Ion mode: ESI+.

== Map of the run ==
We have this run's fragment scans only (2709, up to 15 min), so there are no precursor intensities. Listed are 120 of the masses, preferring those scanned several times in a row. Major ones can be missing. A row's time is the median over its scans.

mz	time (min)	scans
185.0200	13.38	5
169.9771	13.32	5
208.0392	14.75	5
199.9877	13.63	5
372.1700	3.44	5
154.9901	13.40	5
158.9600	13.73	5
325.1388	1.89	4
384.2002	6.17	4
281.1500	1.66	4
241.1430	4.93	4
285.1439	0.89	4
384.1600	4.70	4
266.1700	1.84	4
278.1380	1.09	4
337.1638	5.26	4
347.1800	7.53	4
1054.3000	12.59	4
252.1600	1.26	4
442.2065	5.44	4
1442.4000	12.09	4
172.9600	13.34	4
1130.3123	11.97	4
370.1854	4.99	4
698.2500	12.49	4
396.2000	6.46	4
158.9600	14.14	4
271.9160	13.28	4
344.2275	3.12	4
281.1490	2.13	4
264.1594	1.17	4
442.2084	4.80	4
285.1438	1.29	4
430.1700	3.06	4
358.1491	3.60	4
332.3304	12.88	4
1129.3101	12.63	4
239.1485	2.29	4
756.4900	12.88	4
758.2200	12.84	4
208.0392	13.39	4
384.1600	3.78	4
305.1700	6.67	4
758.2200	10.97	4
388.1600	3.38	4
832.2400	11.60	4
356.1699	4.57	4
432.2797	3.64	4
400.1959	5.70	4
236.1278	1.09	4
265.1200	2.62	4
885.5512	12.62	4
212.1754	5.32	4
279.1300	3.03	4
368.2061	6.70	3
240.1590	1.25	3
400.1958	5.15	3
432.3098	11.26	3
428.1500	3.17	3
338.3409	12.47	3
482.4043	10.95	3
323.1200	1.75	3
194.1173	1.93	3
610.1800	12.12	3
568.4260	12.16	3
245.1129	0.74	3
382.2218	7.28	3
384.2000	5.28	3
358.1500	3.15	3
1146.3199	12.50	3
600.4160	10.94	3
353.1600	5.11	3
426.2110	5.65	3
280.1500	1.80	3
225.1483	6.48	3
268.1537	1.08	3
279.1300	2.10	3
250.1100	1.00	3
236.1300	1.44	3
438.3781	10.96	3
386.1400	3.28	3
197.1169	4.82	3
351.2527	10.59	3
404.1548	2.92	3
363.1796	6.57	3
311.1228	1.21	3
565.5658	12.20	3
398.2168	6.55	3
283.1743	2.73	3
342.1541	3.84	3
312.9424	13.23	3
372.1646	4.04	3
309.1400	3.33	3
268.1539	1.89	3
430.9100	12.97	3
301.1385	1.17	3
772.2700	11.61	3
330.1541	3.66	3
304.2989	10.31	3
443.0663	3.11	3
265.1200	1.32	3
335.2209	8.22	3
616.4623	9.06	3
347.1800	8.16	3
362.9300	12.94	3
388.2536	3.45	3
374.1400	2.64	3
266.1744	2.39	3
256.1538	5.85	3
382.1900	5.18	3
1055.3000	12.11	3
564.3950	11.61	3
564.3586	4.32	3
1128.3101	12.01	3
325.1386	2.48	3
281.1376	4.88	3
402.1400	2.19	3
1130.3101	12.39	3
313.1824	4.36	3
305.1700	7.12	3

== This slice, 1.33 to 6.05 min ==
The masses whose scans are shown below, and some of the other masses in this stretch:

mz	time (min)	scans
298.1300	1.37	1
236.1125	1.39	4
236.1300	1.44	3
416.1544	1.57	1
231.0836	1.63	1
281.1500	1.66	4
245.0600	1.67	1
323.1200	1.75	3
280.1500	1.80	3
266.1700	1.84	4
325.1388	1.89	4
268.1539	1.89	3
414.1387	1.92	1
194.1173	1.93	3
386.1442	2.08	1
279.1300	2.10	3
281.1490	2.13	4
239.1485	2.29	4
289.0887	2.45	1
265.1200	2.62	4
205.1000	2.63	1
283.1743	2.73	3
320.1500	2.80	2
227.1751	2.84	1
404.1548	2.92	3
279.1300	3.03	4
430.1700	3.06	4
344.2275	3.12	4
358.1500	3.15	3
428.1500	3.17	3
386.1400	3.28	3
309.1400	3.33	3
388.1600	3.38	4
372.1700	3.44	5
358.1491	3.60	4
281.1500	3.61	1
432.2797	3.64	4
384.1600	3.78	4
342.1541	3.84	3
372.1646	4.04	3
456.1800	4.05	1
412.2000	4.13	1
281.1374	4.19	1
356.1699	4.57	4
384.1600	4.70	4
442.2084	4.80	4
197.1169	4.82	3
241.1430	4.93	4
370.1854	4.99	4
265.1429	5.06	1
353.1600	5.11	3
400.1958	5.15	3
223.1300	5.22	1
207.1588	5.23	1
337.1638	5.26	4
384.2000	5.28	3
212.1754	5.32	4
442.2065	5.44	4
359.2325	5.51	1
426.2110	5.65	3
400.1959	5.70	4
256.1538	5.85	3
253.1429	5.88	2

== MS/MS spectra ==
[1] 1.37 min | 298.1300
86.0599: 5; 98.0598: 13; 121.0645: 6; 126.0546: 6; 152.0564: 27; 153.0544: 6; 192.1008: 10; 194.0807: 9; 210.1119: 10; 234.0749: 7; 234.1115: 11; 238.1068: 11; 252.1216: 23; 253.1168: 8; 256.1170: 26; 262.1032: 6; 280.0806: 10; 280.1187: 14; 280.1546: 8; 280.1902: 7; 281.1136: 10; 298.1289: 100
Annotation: Precursor loses H2O to 280.1187. Low-mass fragments fit 153.0544 C8H9O3+, 126.0546 C6H8NO2+, 121.0645 C8H9O+, 98.0598 C5H8NO+, 86.0599 C4H8NO+. No formula scored well. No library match.

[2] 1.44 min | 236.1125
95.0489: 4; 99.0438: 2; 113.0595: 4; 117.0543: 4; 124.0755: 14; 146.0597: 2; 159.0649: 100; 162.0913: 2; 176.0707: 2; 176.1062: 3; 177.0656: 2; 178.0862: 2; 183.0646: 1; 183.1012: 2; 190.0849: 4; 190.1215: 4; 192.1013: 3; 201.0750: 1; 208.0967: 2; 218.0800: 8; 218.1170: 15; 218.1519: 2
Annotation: [M+NH4]+ of C9H14O6, probably triacetin, CC(=O)OCC(COC(C)=O)OC(C)=O. (p = 0.80).
Ranked candidates for C9H14O6 [M+NH4]+: 80% triacetin, CC(=O)OCC(COC(C)=O)OC(C)=O | 4% 1,1-diacetyloxypropan-2-yl acetate, CC(=O)OC(C)C(OC(C)=O)OC(C)=O | 16% something else
Fragment ions: 159.0649 C7H11O4+ (C2H7NO2 lost) | 113.0595 C6H9O2+

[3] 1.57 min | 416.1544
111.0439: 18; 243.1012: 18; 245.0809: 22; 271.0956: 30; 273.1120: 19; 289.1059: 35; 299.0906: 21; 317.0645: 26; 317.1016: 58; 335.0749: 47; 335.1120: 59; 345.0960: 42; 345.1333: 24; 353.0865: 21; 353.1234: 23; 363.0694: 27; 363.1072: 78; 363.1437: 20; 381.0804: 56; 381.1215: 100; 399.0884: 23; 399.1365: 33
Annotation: C18H26NO10+; most likely C18H22O10 as [M+NH4]+. No structure assigned. (p = 0.97).
Fragment ions: 363.1072 C18H19O8+ (2 H2O + NH3 lost) | 353.1234 C17H21O8+ (CH5NO2 lost) | 353.0865 C16H17O9+ | 345.0960 C18H17O7+ | 335.1120 C17H19O7+ | 335.0749 C16H15O8+ | 317.1016 C17H17O6+ | 317.0645 C16H13O7+ | 299.0906 C17H15O5+ | 289.1059 C16H17O5+ | 273.1120 C16H17O4+ | 271.0956 C16H15O4+ | 243.1012 C15H15O3+ | 111.0439 C6H7O2+

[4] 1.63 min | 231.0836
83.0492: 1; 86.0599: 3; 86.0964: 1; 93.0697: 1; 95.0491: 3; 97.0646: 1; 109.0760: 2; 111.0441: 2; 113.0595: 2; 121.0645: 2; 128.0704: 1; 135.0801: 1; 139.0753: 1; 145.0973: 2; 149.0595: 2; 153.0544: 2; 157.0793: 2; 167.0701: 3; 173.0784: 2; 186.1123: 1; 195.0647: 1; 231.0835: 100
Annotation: Low-mass fragments fit 128.0704 C6H10NO2+, 121.0645 C8H9O+, 109.0760 C6H9N2+, 95.0491 C6H7O+, 93.0697 C7H9+, 86.0599 C4H8NO+. No formula scored well. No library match.

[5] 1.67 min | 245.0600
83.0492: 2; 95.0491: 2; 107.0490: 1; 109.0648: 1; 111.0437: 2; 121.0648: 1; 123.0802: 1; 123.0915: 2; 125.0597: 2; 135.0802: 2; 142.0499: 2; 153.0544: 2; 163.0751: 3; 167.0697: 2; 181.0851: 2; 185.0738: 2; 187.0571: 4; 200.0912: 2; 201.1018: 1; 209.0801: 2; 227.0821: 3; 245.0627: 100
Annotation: Low-mass fragments fit 153.0544 C8H9O3+, 142.0499 C6H8NO3+, 125.0597 C7H9O2+, 123.0915 C7H11N2+, 123.0802 C8H11O+, 121.0648 C8H9O+, 111.0437 C6H7O2+, 109.0648 C7H9O+, 107.0490 C7H7O+, 95.0491 C6H7O+, 83.0492 C5H7O+. No formula scored well. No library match.

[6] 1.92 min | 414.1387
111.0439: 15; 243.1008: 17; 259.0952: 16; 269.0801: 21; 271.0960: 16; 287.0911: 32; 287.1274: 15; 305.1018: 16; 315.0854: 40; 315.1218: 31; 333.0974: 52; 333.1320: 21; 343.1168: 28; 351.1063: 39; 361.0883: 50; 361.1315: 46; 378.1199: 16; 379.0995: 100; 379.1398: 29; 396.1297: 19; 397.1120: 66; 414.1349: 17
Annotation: C18H24NO10+; most likely C18H20O10 as [M+NH4]+. No structure assigned. (p = 0.89).
Fragment ions: 414.1349 C18H24NO10+ precursor | 397.1120 C18H21O10+ (NH3 lost) | 351.1063 C17H19O8+ (CH5NO2 lost) | 333.0974 C17H17O7+ | 315.0854 C17H15O6+ | 305.1018 C16H17O6+ | 287.1274 C17H19O4+ | 287.0911 C16H15O5+ | 271.0960 C16H15O4+ | 269.0801 C16H13O4+ | 259.0952 C15H15O4+ | 243.1008 C15H15O3+ | 111.0439 C6H7O2+

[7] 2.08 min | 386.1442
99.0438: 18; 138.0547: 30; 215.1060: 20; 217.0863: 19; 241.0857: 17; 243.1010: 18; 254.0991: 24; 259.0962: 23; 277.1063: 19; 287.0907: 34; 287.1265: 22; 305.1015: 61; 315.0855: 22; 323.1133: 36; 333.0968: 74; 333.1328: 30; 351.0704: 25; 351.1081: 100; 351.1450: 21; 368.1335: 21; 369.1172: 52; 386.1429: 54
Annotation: Composition C17H24NO9+; not identified further. (p = 1.00).
Fragment ions: 386.1429 C17H24NO9+ precursor | 369.1172 C17H21O9+ (NH3 lost) | 368.1335 C17H22NO8+ (H2O lost) | 333.0968 C17H17O7+ (2 H2O + NH3 lost) | 315.0855 C17H15O6+ | 305.1015 C16H17O6+ | 287.0907 C16H15O5+ | 277.1063 C15H17O5+ | 259.0962 C15H15O4+ | 243.1010 C15H15O3+ | 241.0857 C15H13O3+ | 217.0863 C13H13O3+ | 215.1060 C14H15O2+ | 99.0438 C5H7O2+

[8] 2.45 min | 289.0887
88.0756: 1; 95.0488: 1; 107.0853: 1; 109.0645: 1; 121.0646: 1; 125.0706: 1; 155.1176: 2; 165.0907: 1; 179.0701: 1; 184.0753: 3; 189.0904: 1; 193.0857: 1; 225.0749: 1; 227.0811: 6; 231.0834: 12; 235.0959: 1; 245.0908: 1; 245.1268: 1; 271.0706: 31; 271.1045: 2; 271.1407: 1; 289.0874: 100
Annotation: Tentative composition C10H18NaO8+. This ion alone may not settle the call.

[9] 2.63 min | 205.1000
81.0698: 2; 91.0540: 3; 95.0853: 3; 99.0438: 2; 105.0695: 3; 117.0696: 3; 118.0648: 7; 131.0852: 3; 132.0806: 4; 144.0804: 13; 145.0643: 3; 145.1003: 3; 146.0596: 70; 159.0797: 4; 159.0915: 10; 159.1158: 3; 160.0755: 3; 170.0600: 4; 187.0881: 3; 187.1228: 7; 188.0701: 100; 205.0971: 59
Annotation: No formula scored well. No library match.

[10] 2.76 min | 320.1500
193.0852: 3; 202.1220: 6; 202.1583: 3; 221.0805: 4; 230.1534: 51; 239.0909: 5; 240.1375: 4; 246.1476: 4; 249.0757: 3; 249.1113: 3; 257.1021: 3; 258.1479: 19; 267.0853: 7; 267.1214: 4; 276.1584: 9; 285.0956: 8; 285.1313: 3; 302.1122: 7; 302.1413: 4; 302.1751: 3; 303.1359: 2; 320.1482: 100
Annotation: C17H22NO5+; most likely C17H21NO5 as [M+H]+. No structure assigned. (p = 0.85).
Fragment ions: 320.1482 C17H22NO5+ precursor | 276.1584 C16H22NO3+ (CO2 lost) | 267.1214 C14H19O5+ (C3H3N lost) | 258.1479 C16H20NO2+ (CH2O3 lost) | 249.1113 C14H17O4+ (C3H5NO lost) | 249.0757 C13H13O5+ (C4H9N lost) | 246.1476 C15H20NO2+ (C2H2O3 lost) | 240.1375 C16H18NO+ (CH4O4 lost) | 239.0909 C12H15O5+ (C5H7N lost) | 230.1534 C15H20NO+ (C2H2O4 lost) | 221.0805 C12H13O4+ (C5H9NO lost) | 202.1583 C14H20N+ | 202.1220 C13H16NO+ | 193.0852 C11H13O3+

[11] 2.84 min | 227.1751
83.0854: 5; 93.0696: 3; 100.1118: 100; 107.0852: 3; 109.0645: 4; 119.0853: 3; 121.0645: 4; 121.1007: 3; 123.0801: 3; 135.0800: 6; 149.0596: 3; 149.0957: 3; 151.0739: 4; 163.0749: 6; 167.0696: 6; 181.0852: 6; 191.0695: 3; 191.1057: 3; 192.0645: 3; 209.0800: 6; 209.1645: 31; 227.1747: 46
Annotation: C12H23N2O2+; most likely C12H22N2O2 as [M+H]+. No structure assigned. (p = 0.76).
Fragment ions: 227.1747 C12H23N2O2+ precursor | 209.1645 C12H21N2O+ (H2O lost) | 135.0800 C9H11O+ | 109.0645 C7H9O+ | 100.1118 C6H14N+ | 83.0854 C6H11+

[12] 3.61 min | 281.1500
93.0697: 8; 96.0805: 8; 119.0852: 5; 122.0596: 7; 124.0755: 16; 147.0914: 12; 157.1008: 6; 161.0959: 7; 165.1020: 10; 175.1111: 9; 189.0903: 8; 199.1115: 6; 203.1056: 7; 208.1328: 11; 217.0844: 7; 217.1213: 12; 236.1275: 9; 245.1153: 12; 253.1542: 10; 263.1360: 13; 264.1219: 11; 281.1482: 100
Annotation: Tentative composition C14H21N2O4+. This scan alone may not settle the call. (p = 0.83).
Fragment ions: 281.1482 C14H21N2O4+ precursor | 264.1219 C14H18NO4+ (NH3 lost) | 253.1542 C13H21N2O3+ (CO lost) | 236.1275 C13H18NO3+ (CH3NO lost) | 208.1328 C12H18NO2+ (C2H3NO2 lost) | 203.1056 C13H15O2+ (CH6N2O2 lost) | 189.0903 C12H13O2+ (C2H8N2O2 lost) | 175.1111 C12H15O+ | 165.1020 C9H13N2O+ | 161.0959 C11H13O+ | 157.1008 C12H13+ | 147.0914 C9H11N2+ | 124.0755 C7H10NO+ | 122.0596 C7H8NO+ | 119.0852 C9H11+ | 96.0805 C6H10N+ | 93.0697 C7H9+

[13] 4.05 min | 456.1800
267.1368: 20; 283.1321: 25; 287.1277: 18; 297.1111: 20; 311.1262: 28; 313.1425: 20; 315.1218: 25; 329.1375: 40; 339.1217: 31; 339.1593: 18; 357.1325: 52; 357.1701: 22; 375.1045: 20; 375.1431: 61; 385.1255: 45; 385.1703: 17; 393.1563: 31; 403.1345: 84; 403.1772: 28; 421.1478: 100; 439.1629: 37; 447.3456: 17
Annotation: No formula scored well. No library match.

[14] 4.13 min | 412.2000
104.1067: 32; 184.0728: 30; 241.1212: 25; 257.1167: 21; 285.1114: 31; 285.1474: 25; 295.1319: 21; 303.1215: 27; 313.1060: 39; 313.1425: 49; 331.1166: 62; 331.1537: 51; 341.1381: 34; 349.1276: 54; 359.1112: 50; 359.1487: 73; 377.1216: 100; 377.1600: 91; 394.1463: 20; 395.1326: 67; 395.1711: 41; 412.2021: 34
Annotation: Low-mass fragments fit 104.1067 C5H14NO+. Commonly read as 104.1067 (choline), though other structures fit. No formula scored well. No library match.

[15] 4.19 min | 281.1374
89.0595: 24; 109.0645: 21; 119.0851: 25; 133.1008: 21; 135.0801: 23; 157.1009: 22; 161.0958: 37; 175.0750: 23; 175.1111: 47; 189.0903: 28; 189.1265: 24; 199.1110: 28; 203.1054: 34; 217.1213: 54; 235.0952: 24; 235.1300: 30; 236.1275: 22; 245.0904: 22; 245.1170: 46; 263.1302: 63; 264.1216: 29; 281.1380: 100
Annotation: C15H21O5+; most likely C15H20O5 as [M+H]+. No structure assigned. (p = 0.86).
Fragment ions: 281.1380 C15H21O5+ precursor | 245.1170 C15H17O3+ (2 H2O lost) | 235.0952 C13H15O4+ (C2H6O lost) | 217.1213 C14H17O2+ (CH2O2 + H2O lost) | 203.1054 C13H15O2+ (C2H6O3 lost) | 199.1110 C14H15O+ | 189.1265 C13H17O+ (C2H4O4 lost) | 189.0903 C12H13O2+ (C3H8O3 lost) | 175.1111 C12H15O+ | 175.0750 C11H11O2+ | 161.0958 C11H13O+ | 157.1009 C12H13+ | 135.0801 C9H11O+ | 119.0851 C9H11+ | 109.0645 C7H9O+ | 89.0595 C4H9O2+

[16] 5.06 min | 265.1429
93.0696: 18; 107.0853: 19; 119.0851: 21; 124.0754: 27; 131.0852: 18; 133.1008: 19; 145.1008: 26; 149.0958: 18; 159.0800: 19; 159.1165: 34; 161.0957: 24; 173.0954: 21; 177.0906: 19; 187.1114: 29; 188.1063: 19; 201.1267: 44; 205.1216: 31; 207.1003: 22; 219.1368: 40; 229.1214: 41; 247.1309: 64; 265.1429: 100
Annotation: Composition C15H21O4+; not identified further. (p = 1.00).
Fragment ions: 265.1429 C15H21O4+ precursor | 229.1214 C15H17O2+ (2 H2O lost) | 219.1368 C14H19O2+ (CH2O2 lost) | 207.1003 C12H15O3+ (C3H6O lost) | 205.1216 C13H17O2+ (C2H4O2 lost) | 201.1267 C14H17O+ (CH2O2 + H2O lost) | 187.1114 C13H15O+ (C2H6O3 lost) | 177.0906 C11H13O2+ (C4H8O2 lost) | 173.0954 C12H13O+ (C3H8O3 lost) | 161.0957 C11H13O+ | 159.1165 C12H15+ | 159.0800 C11H11O+ | 149.0958 C10H13O+ | 131.0852 C10H11+ | 119.0851 C9H11+ | 107.0853 C8H11+ | 93.0696 C7H9+

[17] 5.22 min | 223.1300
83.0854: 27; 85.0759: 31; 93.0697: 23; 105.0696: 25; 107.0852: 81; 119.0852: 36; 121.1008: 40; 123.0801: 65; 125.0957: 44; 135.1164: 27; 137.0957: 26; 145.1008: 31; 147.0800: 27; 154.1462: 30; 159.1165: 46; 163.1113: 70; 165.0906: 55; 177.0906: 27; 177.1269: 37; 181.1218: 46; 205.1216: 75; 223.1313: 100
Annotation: Low-mass fragments fit 125.0957 C8H13O+, 85.0759 C4H9N2+, 83.0854 C6H11+. No formula scored well. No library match.

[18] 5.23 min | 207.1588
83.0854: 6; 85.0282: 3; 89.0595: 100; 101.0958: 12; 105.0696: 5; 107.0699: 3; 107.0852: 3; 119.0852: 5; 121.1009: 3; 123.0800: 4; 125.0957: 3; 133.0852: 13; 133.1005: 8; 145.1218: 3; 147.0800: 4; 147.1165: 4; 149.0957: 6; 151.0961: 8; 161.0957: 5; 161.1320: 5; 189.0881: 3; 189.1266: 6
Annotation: Likely Triethylene glycol monobutyl ether, CCCCOCCOCCOCCO or a close isomer (C10H22O4, [M+H]+). (p = 0.73).
Ranked candidates for C10H22O4 [M+H]+: 27% Triethylene glycol monobutyl ether, CCCCOCCOCCOCCO | 73% something else
Fragment ions: 151.0961 C6H15O4+ (C4H8 lost) | 119.0852 C9H11+ | 105.0696 C8H9+ | 101.0958 C6H13O+ | 89.0595 C4H9O2+ | 83.0854 C6H11+

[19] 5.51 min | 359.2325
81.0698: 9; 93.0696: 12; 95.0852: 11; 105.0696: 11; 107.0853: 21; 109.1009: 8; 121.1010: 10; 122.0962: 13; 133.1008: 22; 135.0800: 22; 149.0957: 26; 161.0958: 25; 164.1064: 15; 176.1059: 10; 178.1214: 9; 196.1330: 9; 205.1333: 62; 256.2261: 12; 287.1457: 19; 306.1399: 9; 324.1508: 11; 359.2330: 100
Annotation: C21H31N2O3+; most likely C21H30N2O3 as [M+H]+. No structure assigned. (p = 0.79).
Fragment ions: 359.2330 C21H31N2O3+ precursor | 205.1333 C12H17N2O+ | 196.1330 C11H18NO2+ | 178.1214 C11H16NO+ | 176.1059 C11H14NO+ | 164.1064 C10H14NO+ | 161.0958 C11H13O+ | 149.0957 C10H13O+ | 135.0800 C9H11O+ | 122.0962 C8H12N+ | 109.1009 C8H13+ | 107.0853 C8H11+ | 105.0696 C8H9+ | 95.0852 C7H11+ | 93.0696 C7H9+ | 81.0698 C6H9+

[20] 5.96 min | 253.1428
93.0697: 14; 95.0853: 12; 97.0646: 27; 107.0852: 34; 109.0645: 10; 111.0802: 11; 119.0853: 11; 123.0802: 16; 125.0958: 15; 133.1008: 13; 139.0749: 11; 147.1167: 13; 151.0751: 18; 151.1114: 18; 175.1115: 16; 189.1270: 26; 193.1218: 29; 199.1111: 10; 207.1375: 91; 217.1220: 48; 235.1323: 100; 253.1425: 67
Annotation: C14H21O4+; most likely C14H20O4 as [M+H]+. No structure assigned. (p = 0.97).
Fragment ions: 253.1425 C14H21O4+ precursor | 235.1323 C14H19O3+ (H2O lost) | 217.1220 C14H17O2+ (2 H2O lost) | 207.1375 C13H19O2+ (CH2O2 lost) | 199.1111 C14H15O+ (3 H2O lost) | 193.1218 C12H17O2+ (C2H4O2 lost) | 189.1270 C13H17O+ (CH2O2 + H2O lost) | 175.1115 C12H15O+ (C2H6O3 lost) | 151.1114 C10H15O+ | 151.0751 C9H11O2+ | 147.1167 C11H15+ | 139.0749 C8H11O2+ | 125.0958 C8H13O+ | 123.0802 C8H11O+ | 119.0853 C9H11+ | 111.0802 C7H11O+ | 109.0645 C7H9O+ | 107.0852 C8H11+ | 97.0646 C6H9O+ | 95.0853 C7H11+ | 93.0697 C7H9+

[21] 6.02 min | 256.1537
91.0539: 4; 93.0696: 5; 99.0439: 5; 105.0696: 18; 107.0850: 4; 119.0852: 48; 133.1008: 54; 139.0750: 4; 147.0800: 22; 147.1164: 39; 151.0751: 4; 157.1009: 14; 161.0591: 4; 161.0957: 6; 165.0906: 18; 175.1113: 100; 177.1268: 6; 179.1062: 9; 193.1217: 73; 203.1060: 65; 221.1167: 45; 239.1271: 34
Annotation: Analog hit: Ambrosic acid | C=C(C(=O)O)C1CC2(C)C(=O)CCC23OC1CC3C | [M+NH4]+ | delta -26.0157 | -C2H2. Likely C13H18O4, observed as [M+NH4]+. Probably C2H2 fewer; the site is not known. The scaffold is a hypothesis.
Fragment ions: 239.1271 C13H19O4+ (NH3 lost) | 221.1167 C13H17O3+ (H2O + NH3 lost) | 203.1060 C13H15O2+ (2 H2O + NH3 lost) | 193.1217 C12H17O2+ (CH5NO2 lost) | 177.1268 C12H17O+ (CH5NO3 lost) | 175.1113 C12H15O+ | 161.0957 C11H13O+ | 157.1009 C12H13+ | 151.0751 C9H11O2+ | 147.1164 C11H15+ | 147.0800 C10H11O+ | 119.0852 C9H11+ | 107.0850 C8H11+ | 105.0696 C8H9+ | 99.0439 C5H7O2+ | 93.0696 C7H9+

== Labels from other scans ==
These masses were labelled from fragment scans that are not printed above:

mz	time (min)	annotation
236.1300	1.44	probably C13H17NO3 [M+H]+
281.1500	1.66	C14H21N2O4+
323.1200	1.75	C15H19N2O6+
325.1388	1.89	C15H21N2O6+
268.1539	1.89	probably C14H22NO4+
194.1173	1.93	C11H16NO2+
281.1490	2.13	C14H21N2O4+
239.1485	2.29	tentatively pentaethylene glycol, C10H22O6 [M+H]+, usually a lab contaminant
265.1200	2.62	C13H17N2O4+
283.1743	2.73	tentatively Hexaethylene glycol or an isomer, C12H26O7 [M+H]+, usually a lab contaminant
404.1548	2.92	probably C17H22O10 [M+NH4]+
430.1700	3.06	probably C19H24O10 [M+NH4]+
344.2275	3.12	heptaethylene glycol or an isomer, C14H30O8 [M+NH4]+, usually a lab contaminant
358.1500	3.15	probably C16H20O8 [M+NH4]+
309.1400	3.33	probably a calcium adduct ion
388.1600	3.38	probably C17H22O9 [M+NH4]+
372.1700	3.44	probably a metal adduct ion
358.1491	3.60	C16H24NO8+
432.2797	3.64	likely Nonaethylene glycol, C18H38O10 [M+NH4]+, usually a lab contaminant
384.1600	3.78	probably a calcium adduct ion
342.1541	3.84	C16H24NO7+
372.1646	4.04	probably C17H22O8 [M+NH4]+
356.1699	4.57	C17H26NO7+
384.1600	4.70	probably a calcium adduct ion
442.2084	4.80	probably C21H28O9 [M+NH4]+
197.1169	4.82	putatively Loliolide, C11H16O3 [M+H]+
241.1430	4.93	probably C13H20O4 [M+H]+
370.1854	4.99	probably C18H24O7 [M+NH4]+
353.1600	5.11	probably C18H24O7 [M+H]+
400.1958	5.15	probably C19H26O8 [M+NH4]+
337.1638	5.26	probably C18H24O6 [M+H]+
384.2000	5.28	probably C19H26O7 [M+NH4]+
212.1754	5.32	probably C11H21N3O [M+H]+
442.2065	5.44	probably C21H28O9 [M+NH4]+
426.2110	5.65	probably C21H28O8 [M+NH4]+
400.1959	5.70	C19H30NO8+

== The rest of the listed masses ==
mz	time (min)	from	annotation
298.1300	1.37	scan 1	not assigned
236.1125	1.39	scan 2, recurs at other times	likely triacetin, C9H14O6 [M+NH4]+ (perhaps background, or a peak's tail)
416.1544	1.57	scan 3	probably C18H22O10 [M+NH4]+
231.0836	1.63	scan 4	not assigned
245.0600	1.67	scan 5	not assigned
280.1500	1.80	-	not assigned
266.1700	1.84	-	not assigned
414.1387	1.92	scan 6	probably C18H20O10 [M+NH4]+
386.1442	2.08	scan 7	C17H24NO9+
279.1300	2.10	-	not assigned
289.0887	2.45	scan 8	tentatively C10H18NaO8+
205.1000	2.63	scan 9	not assigned
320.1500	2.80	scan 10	probably C17H21NO5 [M+H]+
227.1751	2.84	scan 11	probably C12H22N2O2 [M+H]+
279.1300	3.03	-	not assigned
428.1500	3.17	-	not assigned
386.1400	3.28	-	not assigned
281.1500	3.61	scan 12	tentatively C14H21N2O4+
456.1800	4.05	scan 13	not assigned
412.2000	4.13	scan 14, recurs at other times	not assigned (perhaps background, or a peak's tail)
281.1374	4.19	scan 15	probably C15H20O5 [M+H]+
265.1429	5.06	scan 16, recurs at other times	C15H21O4+ (perhaps background, or a peak's tail)
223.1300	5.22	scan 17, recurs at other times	not assigned (perhaps background, or a peak's tail)
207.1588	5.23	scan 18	likely Triethylene glycol monobutyl ether or an isomer, C10H22O4 [M+H]+, usually a lab contaminant
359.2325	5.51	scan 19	probably C21H30N2O3 [M+H]+
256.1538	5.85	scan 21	probably C13H18O4 [M+NH4]+
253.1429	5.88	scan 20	probably C14H20O4 [M+H]+